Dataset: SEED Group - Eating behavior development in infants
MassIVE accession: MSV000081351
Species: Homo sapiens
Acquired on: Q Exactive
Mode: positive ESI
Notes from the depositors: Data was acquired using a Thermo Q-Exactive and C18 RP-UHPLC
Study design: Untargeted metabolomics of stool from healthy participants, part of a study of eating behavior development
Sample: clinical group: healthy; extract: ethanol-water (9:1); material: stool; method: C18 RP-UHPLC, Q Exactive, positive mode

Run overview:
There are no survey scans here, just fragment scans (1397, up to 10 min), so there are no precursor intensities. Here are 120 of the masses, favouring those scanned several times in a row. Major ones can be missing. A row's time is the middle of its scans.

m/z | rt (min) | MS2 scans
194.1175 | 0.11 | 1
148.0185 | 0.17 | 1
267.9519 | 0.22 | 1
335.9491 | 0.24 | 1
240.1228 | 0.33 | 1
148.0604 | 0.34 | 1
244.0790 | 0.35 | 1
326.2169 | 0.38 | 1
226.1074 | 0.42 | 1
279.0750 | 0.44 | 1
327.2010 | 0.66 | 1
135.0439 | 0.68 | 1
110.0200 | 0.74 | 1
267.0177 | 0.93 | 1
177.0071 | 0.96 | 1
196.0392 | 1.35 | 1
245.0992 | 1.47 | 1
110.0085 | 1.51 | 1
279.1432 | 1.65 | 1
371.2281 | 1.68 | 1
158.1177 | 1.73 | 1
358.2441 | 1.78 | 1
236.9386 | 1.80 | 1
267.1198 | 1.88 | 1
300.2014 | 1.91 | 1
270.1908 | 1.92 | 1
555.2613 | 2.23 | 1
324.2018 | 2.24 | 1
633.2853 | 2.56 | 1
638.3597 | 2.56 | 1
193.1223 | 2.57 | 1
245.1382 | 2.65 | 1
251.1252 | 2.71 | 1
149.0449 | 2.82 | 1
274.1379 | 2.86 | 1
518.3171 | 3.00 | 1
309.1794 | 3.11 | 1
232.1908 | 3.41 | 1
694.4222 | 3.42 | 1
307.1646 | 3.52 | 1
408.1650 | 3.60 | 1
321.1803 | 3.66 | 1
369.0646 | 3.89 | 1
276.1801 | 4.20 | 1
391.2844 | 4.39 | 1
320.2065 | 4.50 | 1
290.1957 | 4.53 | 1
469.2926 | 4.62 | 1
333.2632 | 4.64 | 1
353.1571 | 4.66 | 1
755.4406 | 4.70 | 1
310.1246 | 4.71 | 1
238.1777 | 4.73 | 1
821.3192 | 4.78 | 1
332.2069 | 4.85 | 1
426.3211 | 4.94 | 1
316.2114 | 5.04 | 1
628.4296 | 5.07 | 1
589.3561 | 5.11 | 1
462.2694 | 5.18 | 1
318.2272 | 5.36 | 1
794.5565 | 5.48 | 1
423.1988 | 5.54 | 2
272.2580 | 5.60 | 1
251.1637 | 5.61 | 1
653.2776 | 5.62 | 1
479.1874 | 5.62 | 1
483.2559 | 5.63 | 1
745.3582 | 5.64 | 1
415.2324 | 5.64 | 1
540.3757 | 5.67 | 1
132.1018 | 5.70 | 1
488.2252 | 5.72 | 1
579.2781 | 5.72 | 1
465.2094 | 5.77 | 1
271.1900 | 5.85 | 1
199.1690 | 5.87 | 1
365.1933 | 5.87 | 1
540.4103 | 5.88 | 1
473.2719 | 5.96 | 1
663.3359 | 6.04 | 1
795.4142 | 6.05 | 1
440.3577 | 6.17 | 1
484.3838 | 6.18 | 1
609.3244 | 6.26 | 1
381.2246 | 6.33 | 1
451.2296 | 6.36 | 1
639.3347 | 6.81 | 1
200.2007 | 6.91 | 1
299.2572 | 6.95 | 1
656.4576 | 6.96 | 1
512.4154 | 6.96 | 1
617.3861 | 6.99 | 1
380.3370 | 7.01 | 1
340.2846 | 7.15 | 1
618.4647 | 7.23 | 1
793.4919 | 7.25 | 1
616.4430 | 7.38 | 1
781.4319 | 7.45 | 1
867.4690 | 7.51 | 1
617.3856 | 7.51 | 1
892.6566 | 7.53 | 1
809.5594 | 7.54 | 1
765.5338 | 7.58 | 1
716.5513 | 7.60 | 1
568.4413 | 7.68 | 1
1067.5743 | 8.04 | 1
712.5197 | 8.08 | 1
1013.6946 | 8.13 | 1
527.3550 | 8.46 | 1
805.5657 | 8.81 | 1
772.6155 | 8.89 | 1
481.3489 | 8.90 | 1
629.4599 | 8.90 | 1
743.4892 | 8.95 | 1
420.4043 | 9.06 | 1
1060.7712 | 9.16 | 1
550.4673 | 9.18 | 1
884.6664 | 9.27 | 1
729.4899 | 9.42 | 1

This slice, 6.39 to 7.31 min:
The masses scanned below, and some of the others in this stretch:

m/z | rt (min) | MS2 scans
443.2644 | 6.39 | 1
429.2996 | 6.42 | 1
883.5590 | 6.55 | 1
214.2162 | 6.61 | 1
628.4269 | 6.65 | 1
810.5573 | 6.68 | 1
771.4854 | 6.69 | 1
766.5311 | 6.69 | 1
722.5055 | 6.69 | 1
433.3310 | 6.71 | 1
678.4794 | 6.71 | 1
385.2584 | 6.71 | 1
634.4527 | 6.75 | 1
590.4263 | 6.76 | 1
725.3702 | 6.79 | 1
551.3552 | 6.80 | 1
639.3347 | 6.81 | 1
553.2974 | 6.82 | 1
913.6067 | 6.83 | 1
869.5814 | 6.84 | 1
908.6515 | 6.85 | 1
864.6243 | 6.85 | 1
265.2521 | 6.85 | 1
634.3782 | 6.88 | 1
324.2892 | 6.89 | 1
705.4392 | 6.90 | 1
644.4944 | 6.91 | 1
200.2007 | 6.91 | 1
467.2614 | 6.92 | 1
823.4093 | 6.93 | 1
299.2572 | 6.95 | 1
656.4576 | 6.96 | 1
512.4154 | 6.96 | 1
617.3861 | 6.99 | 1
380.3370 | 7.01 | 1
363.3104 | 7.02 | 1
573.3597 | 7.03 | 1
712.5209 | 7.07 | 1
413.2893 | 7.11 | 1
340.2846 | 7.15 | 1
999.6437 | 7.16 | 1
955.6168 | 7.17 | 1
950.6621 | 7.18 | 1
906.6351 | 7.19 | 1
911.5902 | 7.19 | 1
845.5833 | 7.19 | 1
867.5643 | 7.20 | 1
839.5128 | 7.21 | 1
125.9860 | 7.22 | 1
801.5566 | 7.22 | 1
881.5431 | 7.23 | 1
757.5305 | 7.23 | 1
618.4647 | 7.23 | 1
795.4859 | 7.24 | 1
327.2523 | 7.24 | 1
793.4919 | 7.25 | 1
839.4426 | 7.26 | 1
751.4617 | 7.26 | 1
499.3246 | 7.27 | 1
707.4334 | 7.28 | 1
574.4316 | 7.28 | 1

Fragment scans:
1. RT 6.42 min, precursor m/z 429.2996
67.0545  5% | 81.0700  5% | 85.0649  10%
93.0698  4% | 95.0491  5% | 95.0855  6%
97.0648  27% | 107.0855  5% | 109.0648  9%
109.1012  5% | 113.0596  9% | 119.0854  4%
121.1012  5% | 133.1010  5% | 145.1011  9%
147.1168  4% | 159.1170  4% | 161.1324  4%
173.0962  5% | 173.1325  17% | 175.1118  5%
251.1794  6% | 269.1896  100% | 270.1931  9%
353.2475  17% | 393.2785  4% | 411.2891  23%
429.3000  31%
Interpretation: The ion is C27H41O4+. Confidence 1.00.
Fragment ions:
  67.0545 C5H7+
  81.0700 C6H9+
  85.0649 C5H9O+
  93.0698 C7H9+
  95.0491 C6H7O+
  95.0855 C7H11+
  97.0648 C6H9O+
  107.0855 C8H11+
  109.0648 C7H9O+
  109.1012 C8H13+
  113.0596 C6H9O2+
  119.0854 C9H11+
  121.1012 C9H13+
  145.1011 C11H13+
  147.1168 C11H15+
  161.1324 C12H17+
  173.0962 C12H13O+
  173.1325 C13H17+
  175.1118 C12H15O+
  251.1794 C19H23+
  269.1896 C19H25O+
  353.2475 C24H33O2+ (C3H8O2 lost)
  411.2891 C27H39O3+ (H2O lost)
  429.3000 C27H41O4+ (precursor)

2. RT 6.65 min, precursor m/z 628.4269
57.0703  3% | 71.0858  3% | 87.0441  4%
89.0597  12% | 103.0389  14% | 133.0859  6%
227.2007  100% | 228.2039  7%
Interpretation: C30H62NO12+; most likely C30H58O12 as [M+NH4]+. No structure assigned. Confidence 0.99.
Ranked candidates for C30H58O12 [M+NH4]+:
  CCCCCCCCCCCC(=O)OCCOCCOCCOCCOCCOCCOCCOCCOCC(=O)O, p=0.45
  CCCCCCCCCCCC(=O)OCCOC(=O)COCCOCCOCCOCCOCCOCCOCCO (in silico), p=0.06
  none of these, p=0.49
Fragment ions:
  87.0441 C4H7O2+
  89.0597 C4H9O2+
  103.0389 C4H7O3+
  227.2007 C14H27O2+

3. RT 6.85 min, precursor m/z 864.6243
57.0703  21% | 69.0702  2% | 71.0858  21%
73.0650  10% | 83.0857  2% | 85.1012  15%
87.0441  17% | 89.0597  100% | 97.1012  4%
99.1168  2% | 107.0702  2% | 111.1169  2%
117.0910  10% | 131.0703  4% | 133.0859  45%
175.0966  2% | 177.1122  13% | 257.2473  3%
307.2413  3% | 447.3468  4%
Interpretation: C42H90NO16+; most likely C42H86O16 as [M+NH4]+. No structure assigned. Confidence 0.91.
Fragment ions:
  57.0703 C4H9+
  71.0858 C5H11+
  73.0650 C4H9O+
  85.1012 C6H13+
  87.0441 C4H7O2+
  89.0597 C4H9O2+
  117.0910 C6H13O2+
  131.0703 C6H11O3+
  177.1122 C8H17O4+
  447.3468 C28H47O4+

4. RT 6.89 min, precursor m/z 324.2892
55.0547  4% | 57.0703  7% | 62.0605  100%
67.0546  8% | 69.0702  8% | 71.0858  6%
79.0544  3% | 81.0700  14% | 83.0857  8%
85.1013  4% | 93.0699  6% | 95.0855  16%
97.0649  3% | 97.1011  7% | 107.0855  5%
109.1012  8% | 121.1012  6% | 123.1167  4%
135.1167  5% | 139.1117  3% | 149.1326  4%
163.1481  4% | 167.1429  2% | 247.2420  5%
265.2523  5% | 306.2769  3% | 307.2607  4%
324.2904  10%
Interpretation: [M+H]+ of NAE 18:2, C20H37NO2. Confidence 0.96.
Fragment ions:
  57.0703 C4H9+
  62.0605 C2H8NO+
  67.0546 C5H7+
  69.0702 C5H9+
  71.0858 C5H11+
  81.0700 C6H9+
  83.0857 C6H11+
  85.1013 C6H13+
  93.0699 C7H9+
  95.0855 C7H11+
  97.1011 C7H13+
  107.0855 C8H11+
  109.1012 C8H13+
  121.1012 C9H13+
  135.1167 C10H15+
  149.1326 C11H17+
  163.1481 C12H19+
  247.2420 C18H31+ (C2H7NO2 lost)
  265.2523 C18H33O+ (C2H5NO lost)
  324.2904 C20H38NO2+ (precursor)

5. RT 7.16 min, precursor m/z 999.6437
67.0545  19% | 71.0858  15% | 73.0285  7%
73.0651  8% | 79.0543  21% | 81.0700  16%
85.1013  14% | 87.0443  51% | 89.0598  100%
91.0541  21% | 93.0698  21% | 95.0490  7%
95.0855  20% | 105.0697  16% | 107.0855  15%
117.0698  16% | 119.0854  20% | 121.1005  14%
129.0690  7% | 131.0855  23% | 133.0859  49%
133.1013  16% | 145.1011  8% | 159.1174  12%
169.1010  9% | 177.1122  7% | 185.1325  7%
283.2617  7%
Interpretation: [M+Na]+ of C48H96O19; a weak lead is CCCCCCCCCCCCCC(=O)OCCOCCOCCOCCOCCOCCOCCOCCOCCOCCOCCOCCOCCOCCOCCOCCOCCO or something close to it. Another ion of the same compound would help confirm this. Confidence 0.53.
Fragment ions:
  67.0545 C5H7+
  71.0858 C5H11+
  73.0285 C3H5O2+
  73.0651 C4H9O+
  79.0543 C6H7+
  81.0700 C6H9+
  85.1013 C6H13+
  87.0443 C4H7O2+
  89.0598 C4H9O2+
  91.0541 C7H7+
  93.0698 C7H9+
  95.0490 C6H7O+
  95.0855 C7H11+
  105.0697 C8H9+
  107.0855 C8H11+
  117.0698 C9H9+
  119.0854 C9H11+
  121.1005 C9H13+
  129.0690 C10H9+
  131.0855 C10H11+
  145.1011 C11H13+
  159.1174 C12H15+
  169.1010 C13H13+
  177.1122 C8H17O4+
  185.1325 C14H17+
  283.2617 C18H35O2+

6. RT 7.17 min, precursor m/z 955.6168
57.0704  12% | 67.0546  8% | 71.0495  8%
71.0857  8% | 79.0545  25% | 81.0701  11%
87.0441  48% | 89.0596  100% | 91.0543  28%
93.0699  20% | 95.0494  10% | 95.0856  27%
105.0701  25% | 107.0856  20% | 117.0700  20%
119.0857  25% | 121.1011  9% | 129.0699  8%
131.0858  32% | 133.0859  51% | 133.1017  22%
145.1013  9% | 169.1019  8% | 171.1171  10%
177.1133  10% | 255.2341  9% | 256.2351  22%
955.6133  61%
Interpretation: [M+Na]+ of C46H92O18; a weak lead is CCCCCCCCCCCCCC(=O)OCCOCCOCCOCCOCCOCCOCCOCCOCCOCCOCCOCCOCCOCCOCCOCCO or something close to it. Another ion of the same compound would help confirm this. Confidence 0.70.
Fragment ions:
  57.0704 C4H9+
  67.0546 C5H7+
  71.0495 C4H7O+
  71.0857 C5H11+
  79.0545 C6H7+
  81.0701 C6H9+
  87.0441 C4H7O2+
  89.0596 C4H9O2+
  91.0543 C7H7+
  93.0699 C7H9+
  95.0494 C6H7O+
  95.0856 C7H11+
  105.0701 C8H9+
  107.0856 C8H11+
  117.0700 C9H9+
  119.0857 C9H11+
  121.1011 C9H13+
  129.0699 C10H9+
  131.0858 C10H11+
  145.1013 C11H13+
  169.1019 C13H13+
  171.1171 C13H15+
  955.6133 C46H92NaO18+ (precursor)

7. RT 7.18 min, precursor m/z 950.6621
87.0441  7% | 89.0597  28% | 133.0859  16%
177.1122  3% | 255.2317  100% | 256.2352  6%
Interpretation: Comes out with scan 6, and together they fit one molecule, C46H92O18, as [M+Na]+ there and [M+NH4]+ here. Likely CCCCCCCCCCCCCC(=O)OCCOCCOCCOCCOCCOCCOCCOCCOCCOCCOCCOCCOCCOCCOCCOCCO or a close isomer (C46H92O18, [M+NH4]+). Confidence 0.75.
Fragment ions:
  87.0441 C4H7O2+
  89.0597 C4H9O2+
  255.2317 C16H31O2+

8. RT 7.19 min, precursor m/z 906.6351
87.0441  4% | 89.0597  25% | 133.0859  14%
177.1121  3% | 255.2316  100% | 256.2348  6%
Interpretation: Likely CCCCCCCCCCCCCC(=O)OCCOCCOCCOCCOCCOCCOCCOCCOCCOCCOCCOCCOCCOCCOCCO or a close isomer (C44H88O17, [M+NH4]+). Confidence 0.77. Class: Fatty Acyls.
Fragment ions:
  87.0441 C4H7O2+
  89.0597 C4H9O2+
  255.2316 C16H31O2+

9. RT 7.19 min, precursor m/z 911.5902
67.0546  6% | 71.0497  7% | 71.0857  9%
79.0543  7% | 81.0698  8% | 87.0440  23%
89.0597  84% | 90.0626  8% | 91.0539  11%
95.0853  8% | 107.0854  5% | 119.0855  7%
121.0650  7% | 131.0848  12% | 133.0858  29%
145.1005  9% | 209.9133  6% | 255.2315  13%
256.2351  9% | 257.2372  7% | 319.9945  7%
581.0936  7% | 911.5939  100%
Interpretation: Appears at about the same time as scan 8, and the two masses fit one molecule, C44H88O17, as [M+NH4]+ there and [M+Na]+ here. Likely CCCCCCCCCCCCCC(=O)OCCOCCOCCOCCOCCOCCOCCOCCOCCOCCOCCOCCOCCOCCOCCO or a close isomer (C44H88O17, [M+Na]+). Confidence 0.73. Class: Fatty Acyls. Another ion of the same compound would help confirm this.
Fragment ions:
  67.0546 C5H7+
  71.0497 C4H7O+
  71.0857 C5H11+
  79.0543 C6H7+
  81.0698 C6H9+
  87.0440 C4H7O2+
  89.0597 C4H9O2+
  91.0539 C7H7+
  95.0853 C7H11+
  107.0854 C8H11+
  119.0855 C9H11+
  121.0650 C8H9O+
  131.0848 C10H11+
  145.1005 C11H13+
  255.2315 C16H31O2+
  911.5939 C44H88NaO17+ (precursor)

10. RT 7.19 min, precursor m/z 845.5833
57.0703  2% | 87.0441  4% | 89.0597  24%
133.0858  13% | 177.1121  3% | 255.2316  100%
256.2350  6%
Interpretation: [M+H]+ of C42H84O16; a weak lead is CCCCCCCCCCCCCC(=O)OCCOCCOCCOCCOCCOCCOCCOCCOCCOCCOCCOCCOCCOCCO or something close to it. Confidence 0.61.
Fragment ions:
  87.0441 C4H7O2+
  89.0597 C4H9O2+
  255.2316 C16H31O2+

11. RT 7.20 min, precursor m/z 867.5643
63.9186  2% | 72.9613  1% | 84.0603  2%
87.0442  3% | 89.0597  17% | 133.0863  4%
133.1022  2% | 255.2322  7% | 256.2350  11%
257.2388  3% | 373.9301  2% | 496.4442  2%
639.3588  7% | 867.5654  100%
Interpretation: Appears at about the same time as scan 10, and the two masses fit one molecule, C42H84O16, as [M+H]+ there and [M+Na]+ here. [M+Na]+ of C42H84O16; a weak lead is CCCCCCCCCCCCCC(=O)OCCOCCOCCOCCOCCOCCOCCOCCOCCOCCOCCOCCOCCOCCO or something close to it. Another ion of the same compound would help confirm this. Confidence 0.56.
Fragment ions:
  87.0442 C4H7O2+
  89.0597 C4H9O2+
  255.2322 C16H31O2+
  639.3588 C28H56NaO14+
  867.5654 C42H84NaO16+ (precursor)

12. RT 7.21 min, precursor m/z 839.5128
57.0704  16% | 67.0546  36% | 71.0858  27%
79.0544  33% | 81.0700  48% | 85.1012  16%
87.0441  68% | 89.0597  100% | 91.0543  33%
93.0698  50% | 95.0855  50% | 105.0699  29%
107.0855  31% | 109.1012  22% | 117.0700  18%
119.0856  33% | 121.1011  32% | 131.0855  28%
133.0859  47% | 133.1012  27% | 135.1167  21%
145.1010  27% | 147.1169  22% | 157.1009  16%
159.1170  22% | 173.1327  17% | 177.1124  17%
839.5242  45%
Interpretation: [M+K]+ of C40H80O15; a weak lead is CCCCCCCCCCCCCC(=O)OCCOCCOCCOCCOCCOCCOCCOCCOCCOCCOCCOCCOCCO or something close to it. Another ion of the same compound would help confirm this. Confidence 0.65.
Fragment ions:
  57.0704 C4H9+
  67.0546 C5H7+
  71.0858 C5H11+
  79.0544 C6H7+
  81.0700 C6H9+
  85.1012 C6H13+
  87.0441 C4H7O2+
  89.0597 C4H9O2+
  91.0543 C7H7+
  93.0698 C7H9+
  95.0855 C7H11+
  105.0699 C8H9+
  107.0855 C8H11+
  109.1012 C8H13+
  117.0700 C9H9+
  119.0856 C9H11+
  121.1011 C9H13+
  131.0855 C10H11+
  135.1167 C10H15+
  145.1010 C11H13+
  147.1169 C11H15+
  157.1009 C12H13+
  159.1170 C12H15+
  173.1327 C13H17+
  177.1124 C8H17O4+

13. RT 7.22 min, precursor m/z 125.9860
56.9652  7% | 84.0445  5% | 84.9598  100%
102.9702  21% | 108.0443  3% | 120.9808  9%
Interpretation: Probably not a sample metabolite as such: calcium adduct ion, CaC3H4NO2+. Confidence 0.65.

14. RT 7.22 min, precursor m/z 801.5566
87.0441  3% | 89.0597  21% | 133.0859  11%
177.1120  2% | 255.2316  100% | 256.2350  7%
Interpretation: Elutes with scan 12, and the two masses fit one molecule, C40H80O15, as [M+K]+ there and [M+H]+ here. Likely CCCCCCCCCCCCCC(=O)OCCOCCOCCOCCOCCOCCOCCOCCOCCOCCOCCOCCOCCO or a close isomer (C40H80O15, [M+H]+). Confidence 0.75.
Fragment ions:
  89.0597 C4H9O2+
  255.2316 C16H31O2+

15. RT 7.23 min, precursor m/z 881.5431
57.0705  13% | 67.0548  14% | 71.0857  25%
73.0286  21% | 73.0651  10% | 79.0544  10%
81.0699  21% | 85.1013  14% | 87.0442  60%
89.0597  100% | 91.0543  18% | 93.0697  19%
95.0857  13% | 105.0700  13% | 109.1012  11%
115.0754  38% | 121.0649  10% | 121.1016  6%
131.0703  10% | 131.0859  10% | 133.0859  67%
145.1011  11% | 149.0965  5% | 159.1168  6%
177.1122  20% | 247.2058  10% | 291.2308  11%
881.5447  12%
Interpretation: Low-mass fragments fit 159.1168 C12H15+, 149.0965 C10H13O+, 145.1011 C11H13+, 131.0859 C10H11+, 121.1016 C9H13+, 109.1012 C8H13+, 105.0700 C8H9+, 95.0857 C7H11+, 93.0697 C7H9+, 91.0543 C7H7+, 89.0597 C4H9O2+, 87.0442 C4H7O2+, 85.1013 C6H13+, 81.0699 C6H9+, 79.0544 C6H7+, 73.0651 C4H9O+, 73.0286 C3H5O2+, 71.0857 C5H11+, 67.0548 C5H7+, 57.0705 C4H9+.

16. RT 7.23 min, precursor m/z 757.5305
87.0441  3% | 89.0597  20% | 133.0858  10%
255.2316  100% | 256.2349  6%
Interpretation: Likely CCCCCCCCCCCCCC(=O)OCCOCCOCCOCCOCCOCCOCCOCCOCCOCCOCCOCCO or a close isomer (C38H76O14, [M+H]+). Confidence 0.73.
Fragment ions:
  89.0597 C4H9O2+
  255.2316 C16H31O2+

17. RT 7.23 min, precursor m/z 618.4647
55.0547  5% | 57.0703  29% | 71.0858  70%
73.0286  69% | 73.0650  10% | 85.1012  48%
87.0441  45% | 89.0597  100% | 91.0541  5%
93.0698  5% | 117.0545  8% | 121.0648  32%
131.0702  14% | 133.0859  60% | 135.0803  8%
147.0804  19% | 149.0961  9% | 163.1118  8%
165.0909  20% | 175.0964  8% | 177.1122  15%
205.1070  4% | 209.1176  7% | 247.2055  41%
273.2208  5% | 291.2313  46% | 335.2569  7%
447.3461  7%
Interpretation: Low-mass fragments fit 117.0545 C5H9O3+, 93.0698 C7H9+, 91.0541 C7H7+, 89.0597 C4H9O2+, 87.0441 C4H7O2+, 85.1012 C6H13+, 73.0650 C4H9O+, 73.0286 C3H5O2+, 71.0858 C5H11+, 57.0703 C4H9+, 55.0547 C4H7+.

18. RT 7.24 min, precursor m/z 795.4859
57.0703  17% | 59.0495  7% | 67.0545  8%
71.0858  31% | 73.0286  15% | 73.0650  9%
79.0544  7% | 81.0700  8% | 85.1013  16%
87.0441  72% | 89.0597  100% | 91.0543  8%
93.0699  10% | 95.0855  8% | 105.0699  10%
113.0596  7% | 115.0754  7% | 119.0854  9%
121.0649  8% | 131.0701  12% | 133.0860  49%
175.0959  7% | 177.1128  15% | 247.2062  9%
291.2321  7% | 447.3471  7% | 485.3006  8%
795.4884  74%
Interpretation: Appears at about the same time as scan 16, and the two masses fit one molecule, C38H76O14, as [M+H]+ there and [M+K]+ here. [M+K]+ of C38H76O14; a weak lead is CCCCCCCCCCCCCC(=O)OCCOCCOCCOCCOCCOCCOCCOCCOCCOCCOCCOCCO or something close to it. Another ion of the same compound would help confirm this. Confidence 0.62.
Fragment ions:
  57.0703 C4H9+
  59.0495 C3H7O+
  67.0545 C5H7+
  71.0858 C5H11+
  73.0286 C3H5O2+
  73.0650 C4H9O+
  79.0544 C6H7+
  81.0700 C6H9+
  85.1013 C6H13+
  87.0441 C4H7O2+
  89.0597 C4H9O2+
  91.0543 C7H7+
  93.0699 C7H9+
  95.0855 C7H11+
  105.0699 C8H9+
  113.0596 C6H9O2+
  115.0754 C6H11O2+
  119.0854 C9H11+
  121.0649 C8H9O+
  131.0701 C6H11O3+
  175.0959 C8H15O4+
  177.1128 C8H17O4+
  247.2062 C17H27O+
  291.2321 C19H31O2+
  795.4884 C38H76KO14+ (precursor)

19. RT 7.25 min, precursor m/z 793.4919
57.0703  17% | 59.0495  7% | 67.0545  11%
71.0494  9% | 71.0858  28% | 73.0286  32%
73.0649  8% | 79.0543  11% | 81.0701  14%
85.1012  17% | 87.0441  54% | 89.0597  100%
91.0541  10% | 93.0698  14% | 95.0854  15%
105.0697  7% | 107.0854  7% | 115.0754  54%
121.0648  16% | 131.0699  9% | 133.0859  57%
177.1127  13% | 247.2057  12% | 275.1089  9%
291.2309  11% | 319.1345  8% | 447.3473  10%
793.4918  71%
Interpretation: C38H74NaO15+; most likely C38H74O15 as [M+Na]+. No structure assigned. Another ion of the same compound would help confirm this. Confidence 0.71.
Fragment ions:
  57.0703 C4H9+
  59.0495 C3H7O+
  67.0545 C5H7+
  71.0494 C4H7O+
  71.0858 C5H11+
  73.0286 C3H5O2+
  73.0649 C4H9O+
  79.0543 C6H7+
  81.0701 C6H9+
  85.1012 C6H13+
  87.0441 C4H7O2+
  89.0597 C4H9O2+
  91.0541 C7H7+
  93.0698 C7H9+
  95.0854 C7H11+
  105.0697 C8H9+
  107.0854 C8H11+
  115.0754 C6H11O2+
  121.0648 C8H9O+
  131.0699 C6H11O3+
  177.1127 C8H17O4+
  247.2057 C17H27O+
  275.1089 C10H20NaO7+
  447.3473 C26H48NaO4+
  793.4918 C38H74NaO15+ (precursor)

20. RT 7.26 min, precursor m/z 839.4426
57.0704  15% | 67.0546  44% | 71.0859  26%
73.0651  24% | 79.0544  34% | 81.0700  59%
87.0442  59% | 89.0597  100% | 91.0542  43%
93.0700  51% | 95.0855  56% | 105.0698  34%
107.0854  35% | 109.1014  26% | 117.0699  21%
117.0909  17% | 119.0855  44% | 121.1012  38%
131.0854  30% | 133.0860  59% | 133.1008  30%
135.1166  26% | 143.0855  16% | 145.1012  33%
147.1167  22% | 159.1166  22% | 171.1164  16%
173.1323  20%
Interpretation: Low-mass fragments fit 173.1323 C13H17+, 171.1164 C13H15+, 159.1166 C12H15+, 147.1167 C11H15+, 145.1012 C11H13+, 143.0855 C11H11+, 135.1166 C10H15+, 131.0854 C10H11+, 121.1012 C9H13+, 119.0855 C9H11+, 117.0699 C9H9+, 109.1014 C8H13+, 107.0854 C8H11+, 105.0698 C8H9+, 95.0855 C7H11+, 93.0700 C7H9+, 91.0542 C7H7+, 89.0597 C4H9O2+, 87.0442 C4H7O2+, 81.0700 C6H9+, 79.0544 C6H7+, 73.0651 C4H9O+, 71.0859 C5H11+, 67.0546 C5H7+, 57.0704 C4H9+.

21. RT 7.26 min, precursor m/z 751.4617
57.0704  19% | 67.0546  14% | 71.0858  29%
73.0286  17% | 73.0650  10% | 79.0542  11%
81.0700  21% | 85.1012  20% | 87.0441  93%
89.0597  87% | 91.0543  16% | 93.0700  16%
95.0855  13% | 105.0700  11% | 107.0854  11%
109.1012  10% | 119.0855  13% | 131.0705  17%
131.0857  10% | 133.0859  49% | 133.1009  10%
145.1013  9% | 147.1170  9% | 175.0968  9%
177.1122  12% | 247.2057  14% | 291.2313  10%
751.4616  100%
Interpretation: Tentative composition C36H72KO13+. Another ion of the same compound would help confirm this. Confidence 0.61.
Fragment ions:
  57.0704 C4H9+
  67.0546 C5H7+
  71.0858 C5H11+
  73.0286 C3H5O2+
  73.0650 C4H9O+
  79.0542 C6H7+
  81.0700 C6H9+
  85.1012 C6H13+
  87.0441 C4H7O2+
  89.0597 C4H9O2+
  91.0543 C7H7+
  93.0700 C7H9+
  95.0855 C7H11+
  105.0700 C8H9+
  107.0854 C8H11+
  109.1012 C8H13+
  119.0855 C9H11+
  131.0705 C6H11O3+
  131.0857 C10H11+
  145.1013 C11H13+
  147.1170 C11H15+
  175.0968 C8H15O4+
  177.1122 C8H17O4+
  247.2057 C17H27O+
  291.2313 C19H31O2+
  751.4616 C36H72KO13+ (precursor)

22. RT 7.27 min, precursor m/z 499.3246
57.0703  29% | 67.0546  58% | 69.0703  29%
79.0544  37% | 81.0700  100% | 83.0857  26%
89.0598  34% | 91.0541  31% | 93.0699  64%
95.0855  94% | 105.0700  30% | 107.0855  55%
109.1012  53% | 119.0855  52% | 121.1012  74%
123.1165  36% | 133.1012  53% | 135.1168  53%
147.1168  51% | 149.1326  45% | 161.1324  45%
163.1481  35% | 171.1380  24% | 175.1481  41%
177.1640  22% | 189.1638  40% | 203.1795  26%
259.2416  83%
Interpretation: Tentative composition C27H47O8+. Confidence 0.56.
Fragment ions:
  57.0703 C4H9+
  67.0546 C5H7+
  69.0703 C5H9+
  79.0544 C6H7+
  81.0700 C6H9+
  83.0857 C6H11+
  91.0541 C7H7+
  93.0699 C7H9+
  95.0855 C7H11+
  105.0700 C8H9+
  107.0855 C8H11+
  109.1012 C8H13+
  119.0855 C9H11+
  121.1012 C9H13+
  123.1165 C9H15+
  135.1168 C10H15+
  147.1168 C11H15+
  149.1326 C11H17+
  161.1324 C12H17+
  163.1481 C12H19+
  171.1380 C10H19O2+
  175.1481 C13H19+
  177.1640 C13H21+
  189.1638 C14H21+
  203.1795 C15H23+
  259.2416 C19H31+

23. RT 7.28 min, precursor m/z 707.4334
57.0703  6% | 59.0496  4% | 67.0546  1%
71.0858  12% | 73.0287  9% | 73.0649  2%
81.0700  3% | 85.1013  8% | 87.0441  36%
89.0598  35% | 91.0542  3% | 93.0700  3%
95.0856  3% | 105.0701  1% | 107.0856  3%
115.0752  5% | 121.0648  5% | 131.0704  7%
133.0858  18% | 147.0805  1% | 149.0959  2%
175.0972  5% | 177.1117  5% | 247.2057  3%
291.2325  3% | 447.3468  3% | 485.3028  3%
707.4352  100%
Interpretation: Ranked ion formulas (unconfirmed): C39H63O11+ 0.11. Low-mass fragments fit 131.0704 C6H11O3+, 107.0856 C8H11+, 95.0856 C7H11+, 93.0700 C7H9+, 91.0542 C7H7+, 89.0598 C4H9O2+, 87.0441 C4H7O2+, 85.1013 C6H13+, 81.0700 C6H9+, 73.0287 C3H5O2+, 71.0858 C5H11+, 59.0496 C3H7O+, 57.0703 C4H9+.

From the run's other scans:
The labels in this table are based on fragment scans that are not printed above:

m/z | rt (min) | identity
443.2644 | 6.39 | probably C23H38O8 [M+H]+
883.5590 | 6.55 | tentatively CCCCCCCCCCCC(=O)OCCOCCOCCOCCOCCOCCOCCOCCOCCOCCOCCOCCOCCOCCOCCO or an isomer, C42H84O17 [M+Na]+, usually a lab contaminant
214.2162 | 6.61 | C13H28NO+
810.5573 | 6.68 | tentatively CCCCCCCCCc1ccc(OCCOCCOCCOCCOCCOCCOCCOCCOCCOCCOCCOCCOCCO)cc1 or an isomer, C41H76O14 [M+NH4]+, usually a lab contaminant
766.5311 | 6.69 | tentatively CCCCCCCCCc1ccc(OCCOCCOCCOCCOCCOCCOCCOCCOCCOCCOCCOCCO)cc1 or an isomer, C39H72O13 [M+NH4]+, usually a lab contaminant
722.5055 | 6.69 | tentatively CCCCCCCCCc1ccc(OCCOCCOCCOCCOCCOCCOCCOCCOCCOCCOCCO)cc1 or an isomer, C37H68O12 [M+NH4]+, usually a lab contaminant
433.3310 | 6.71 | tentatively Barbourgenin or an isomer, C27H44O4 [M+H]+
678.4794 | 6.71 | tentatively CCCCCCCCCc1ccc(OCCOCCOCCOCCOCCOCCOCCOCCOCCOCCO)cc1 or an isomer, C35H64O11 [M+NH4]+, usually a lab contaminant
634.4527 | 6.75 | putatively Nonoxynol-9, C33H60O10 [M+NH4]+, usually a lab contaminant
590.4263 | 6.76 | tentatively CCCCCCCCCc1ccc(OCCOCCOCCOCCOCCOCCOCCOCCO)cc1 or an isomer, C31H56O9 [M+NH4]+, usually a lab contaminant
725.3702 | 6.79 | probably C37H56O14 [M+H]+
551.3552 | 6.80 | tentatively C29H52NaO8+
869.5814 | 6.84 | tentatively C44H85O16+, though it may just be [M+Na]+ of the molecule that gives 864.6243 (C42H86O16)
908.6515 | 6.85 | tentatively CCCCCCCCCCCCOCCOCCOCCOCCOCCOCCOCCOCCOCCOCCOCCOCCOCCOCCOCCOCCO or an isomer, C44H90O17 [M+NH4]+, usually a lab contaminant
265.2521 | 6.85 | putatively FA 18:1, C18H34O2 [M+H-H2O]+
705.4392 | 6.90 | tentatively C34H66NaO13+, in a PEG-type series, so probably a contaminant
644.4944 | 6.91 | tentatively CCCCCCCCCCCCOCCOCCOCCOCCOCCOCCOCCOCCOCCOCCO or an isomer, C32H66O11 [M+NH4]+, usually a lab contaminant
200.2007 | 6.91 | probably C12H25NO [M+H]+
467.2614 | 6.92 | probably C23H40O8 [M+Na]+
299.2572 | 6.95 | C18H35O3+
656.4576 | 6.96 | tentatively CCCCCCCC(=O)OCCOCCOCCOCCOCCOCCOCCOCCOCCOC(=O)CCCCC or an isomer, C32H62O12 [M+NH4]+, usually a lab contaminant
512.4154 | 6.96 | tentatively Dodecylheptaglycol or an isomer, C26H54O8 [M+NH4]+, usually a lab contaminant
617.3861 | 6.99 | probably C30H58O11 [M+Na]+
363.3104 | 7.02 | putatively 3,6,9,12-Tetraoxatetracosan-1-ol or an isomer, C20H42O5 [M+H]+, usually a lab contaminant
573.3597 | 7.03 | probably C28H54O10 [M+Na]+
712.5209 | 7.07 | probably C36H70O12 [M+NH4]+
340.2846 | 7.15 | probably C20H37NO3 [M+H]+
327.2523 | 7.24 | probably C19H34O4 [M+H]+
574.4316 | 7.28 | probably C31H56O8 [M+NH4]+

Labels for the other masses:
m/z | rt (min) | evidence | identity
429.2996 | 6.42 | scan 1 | C27H41O4+
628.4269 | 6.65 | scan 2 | probably C30H58O12 [M+NH4]+
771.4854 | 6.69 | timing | probably [M+Na]+ of the molecule that gives 766.5311 (C39H72O13), usually a lab contaminant
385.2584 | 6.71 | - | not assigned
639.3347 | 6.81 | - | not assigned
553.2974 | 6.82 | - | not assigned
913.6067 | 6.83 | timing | probably [M+Na]+ of the molecule that gives 908.6515 (C44H90O17), usually a lab contaminant
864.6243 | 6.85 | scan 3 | probably C42H86O16 [M+NH4]+, in a PEG-type series, so probably a contaminant
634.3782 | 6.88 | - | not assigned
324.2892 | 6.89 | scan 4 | NAE 18:2, C20H37NO2 [M+H]+
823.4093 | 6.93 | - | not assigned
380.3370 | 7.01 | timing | probably [M+NH4]+ of the molecule that gives 363.3104 (putatively 3,6,9,12-Tetraoxatetracosan-1-ol or an isomer), usually a lab contaminant
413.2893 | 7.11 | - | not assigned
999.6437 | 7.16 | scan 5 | tentatively CCCCCCCCCCCCCC(=O)OCCOCCOCCOCCOCCOCCOCCOCCOCCOCCOCCOCCOCCOCCOCCOCCOCCO or an isomer, C48H96O19 [M+Na]+, usually a lab contaminant
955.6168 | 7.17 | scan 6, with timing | probably [M+Na]+ of the molecule that gives 950.6621 (C46H92O18), usually a lab contaminant
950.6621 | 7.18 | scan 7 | likely CCCCCCCCCCCCCC(=O)OCCOCCOCCOCCOCCOCCOCCOCCOCCOCCOCCOCCOCCOCCOCCOCCO or an isomer, C46H92O18 [M+NH4]+, usually a lab contaminant
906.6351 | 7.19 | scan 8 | likely CCCCCCCCCCCCCC(=O)OCCOCCOCCOCCOCCOCCOCCOCCOCCOCCOCCOCCOCCOCCOCCO or an isomer, C44H88O17 [M+NH4]+, usually a lab contaminant
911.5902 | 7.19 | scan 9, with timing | probably [M+Na]+ of the molecule that gives 906.6351 (C44H88O17), usually a lab contaminant
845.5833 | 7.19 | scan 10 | tentatively CCCCCCCCCCCCCC(=O)OCCOCCOCCOCCOCCOCCOCCOCCOCCOCCOCCOCCOCCOCCO or an isomer, C42H84O16 [M+H]+, usually a lab contaminant
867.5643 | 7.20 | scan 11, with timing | probably [M+Na]+ of the molecule that gives 845.5833 (C42H84O16), usually a lab contaminant
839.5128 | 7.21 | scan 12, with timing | probably [M+K]+ of the molecule that gives 801.5566 (C40H80O15), usually a lab contaminant
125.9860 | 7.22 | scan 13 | probably a calcium adduct ion
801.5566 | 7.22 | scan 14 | likely CCCCCCCCCCCCCC(=O)OCCOCCOCCOCCOCCOCCOCCOCCOCCOCCOCCOCCOCCO or an isomer, C40H80O15 [M+H]+, usually a lab contaminant
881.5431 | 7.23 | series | likely a PEG-type polymer or detergent, one of a series 44.026 Da apart in neutral mass
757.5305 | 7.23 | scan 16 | likely CCCCCCCCCCCCCC(=O)OCCOCCOCCOCCOCCOCCOCCOCCOCCOCCOCCOCCO or an isomer, C38H76O14 [M+H]+, usually a lab contaminant
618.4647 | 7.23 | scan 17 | not assigned
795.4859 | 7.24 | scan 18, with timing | probably [M+K]+ of the molecule that gives 757.5305 (C38H76O14), usually a lab contaminant
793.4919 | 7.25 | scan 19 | probably C38H74O15 [M+Na]+, in a PEG-type series, so probably a contaminant
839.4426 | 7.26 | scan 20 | not assigned
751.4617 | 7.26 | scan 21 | tentatively C36H72KO13+
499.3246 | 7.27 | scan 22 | tentatively C27H47O8+
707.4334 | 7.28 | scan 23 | not assigned

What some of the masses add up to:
- At 6.69 min, 2 masses probably come from one molecule, tentatively CCCCCCCCCc1ccc(OCCOCCOCCOCCOCCOCCOCCOCCOCCOCCOCCOCCO)cc1 or an isomer (C39H72O13), usually a lab contaminant: 766.5311 [M+NH4]+ and 771.4854 [M+Na]+.
- At 6.85 min, 2 masses probably come from one molecule, tentatively CCCCCCCCCCCCOCCOCCOCCOCCOCCOCCOCCOCCOCCOCCOCCOCCOCCOCCOCCOCCO or an isomer (C44H90O17), usually a lab contaminant: 908.6515 [M+NH4]+ and 913.6067 [M+Na]+.
- At 7.02 min, 2 masses probably come from one molecule, putatively 3,6,9,12-Tetraoxatetracosan-1-ol or an isomer (C20H42O5), usually a lab contaminant: 363.3104 [M+H]+ and 380.3370 [M+NH4]+.
- At 7.18 min, 2 masses probably come from one molecule, likely CCCCCCCCCCCCCC(=O)OCCOCCOCCOCCOCCOCCOCCOCCOCCOCCOCCOCCOCCOCCOCCOCCO or an isomer (C46H92O18), usually a lab contaminant: 950.6621 [M+NH4]+ and 955.6168 [M+Na]+.
- At 7.19 min, 2 masses probably come from one molecule, likely CCCCCCCCCCCCCC(=O)OCCOCCOCCOCCOCCOCCOCCOCCOCCOCCOCCOCCOCCOCCOCCO or an isomer (C44H88O17), usually a lab contaminant: 906.6351 [M+NH4]+ and 911.5902 [M+Na]+.
- At 7.19 min, 2 masses probably come from one molecule, tentatively CCCCCCCCCCCCCC(=O)OCCOCCOCCOCCOCCOCCOCCOCCOCCOCCOCCOCCOCCOCCO or an isomer (C42H84O16), usually a lab contaminant: 845.5833 [M+H]+ and 867.5643 [M+Na]+.
- At 7.22 min, 2 masses probably come from one molecule, likely CCCCCCCCCCCCCC(=O)OCCOCCOCCOCCOCCOCCOCCOCCOCCOCCOCCOCCOCCO or an isomer (C40H80O15), usually a lab contaminant: 801.5566 [M+H]+ and 839.5128 [M+K]+.
- At 7.23 min, 2 masses probably come from one molecule, likely CCCCCCCCCCCCCC(=O)OCCOCCOCCOCCOCCOCCOCCOCCOCCOCCOCCOCCO or an isomer (C38H76O14), usually a lab contaminant: 757.5305 [M+H]+ and 795.4859 [M+K]+.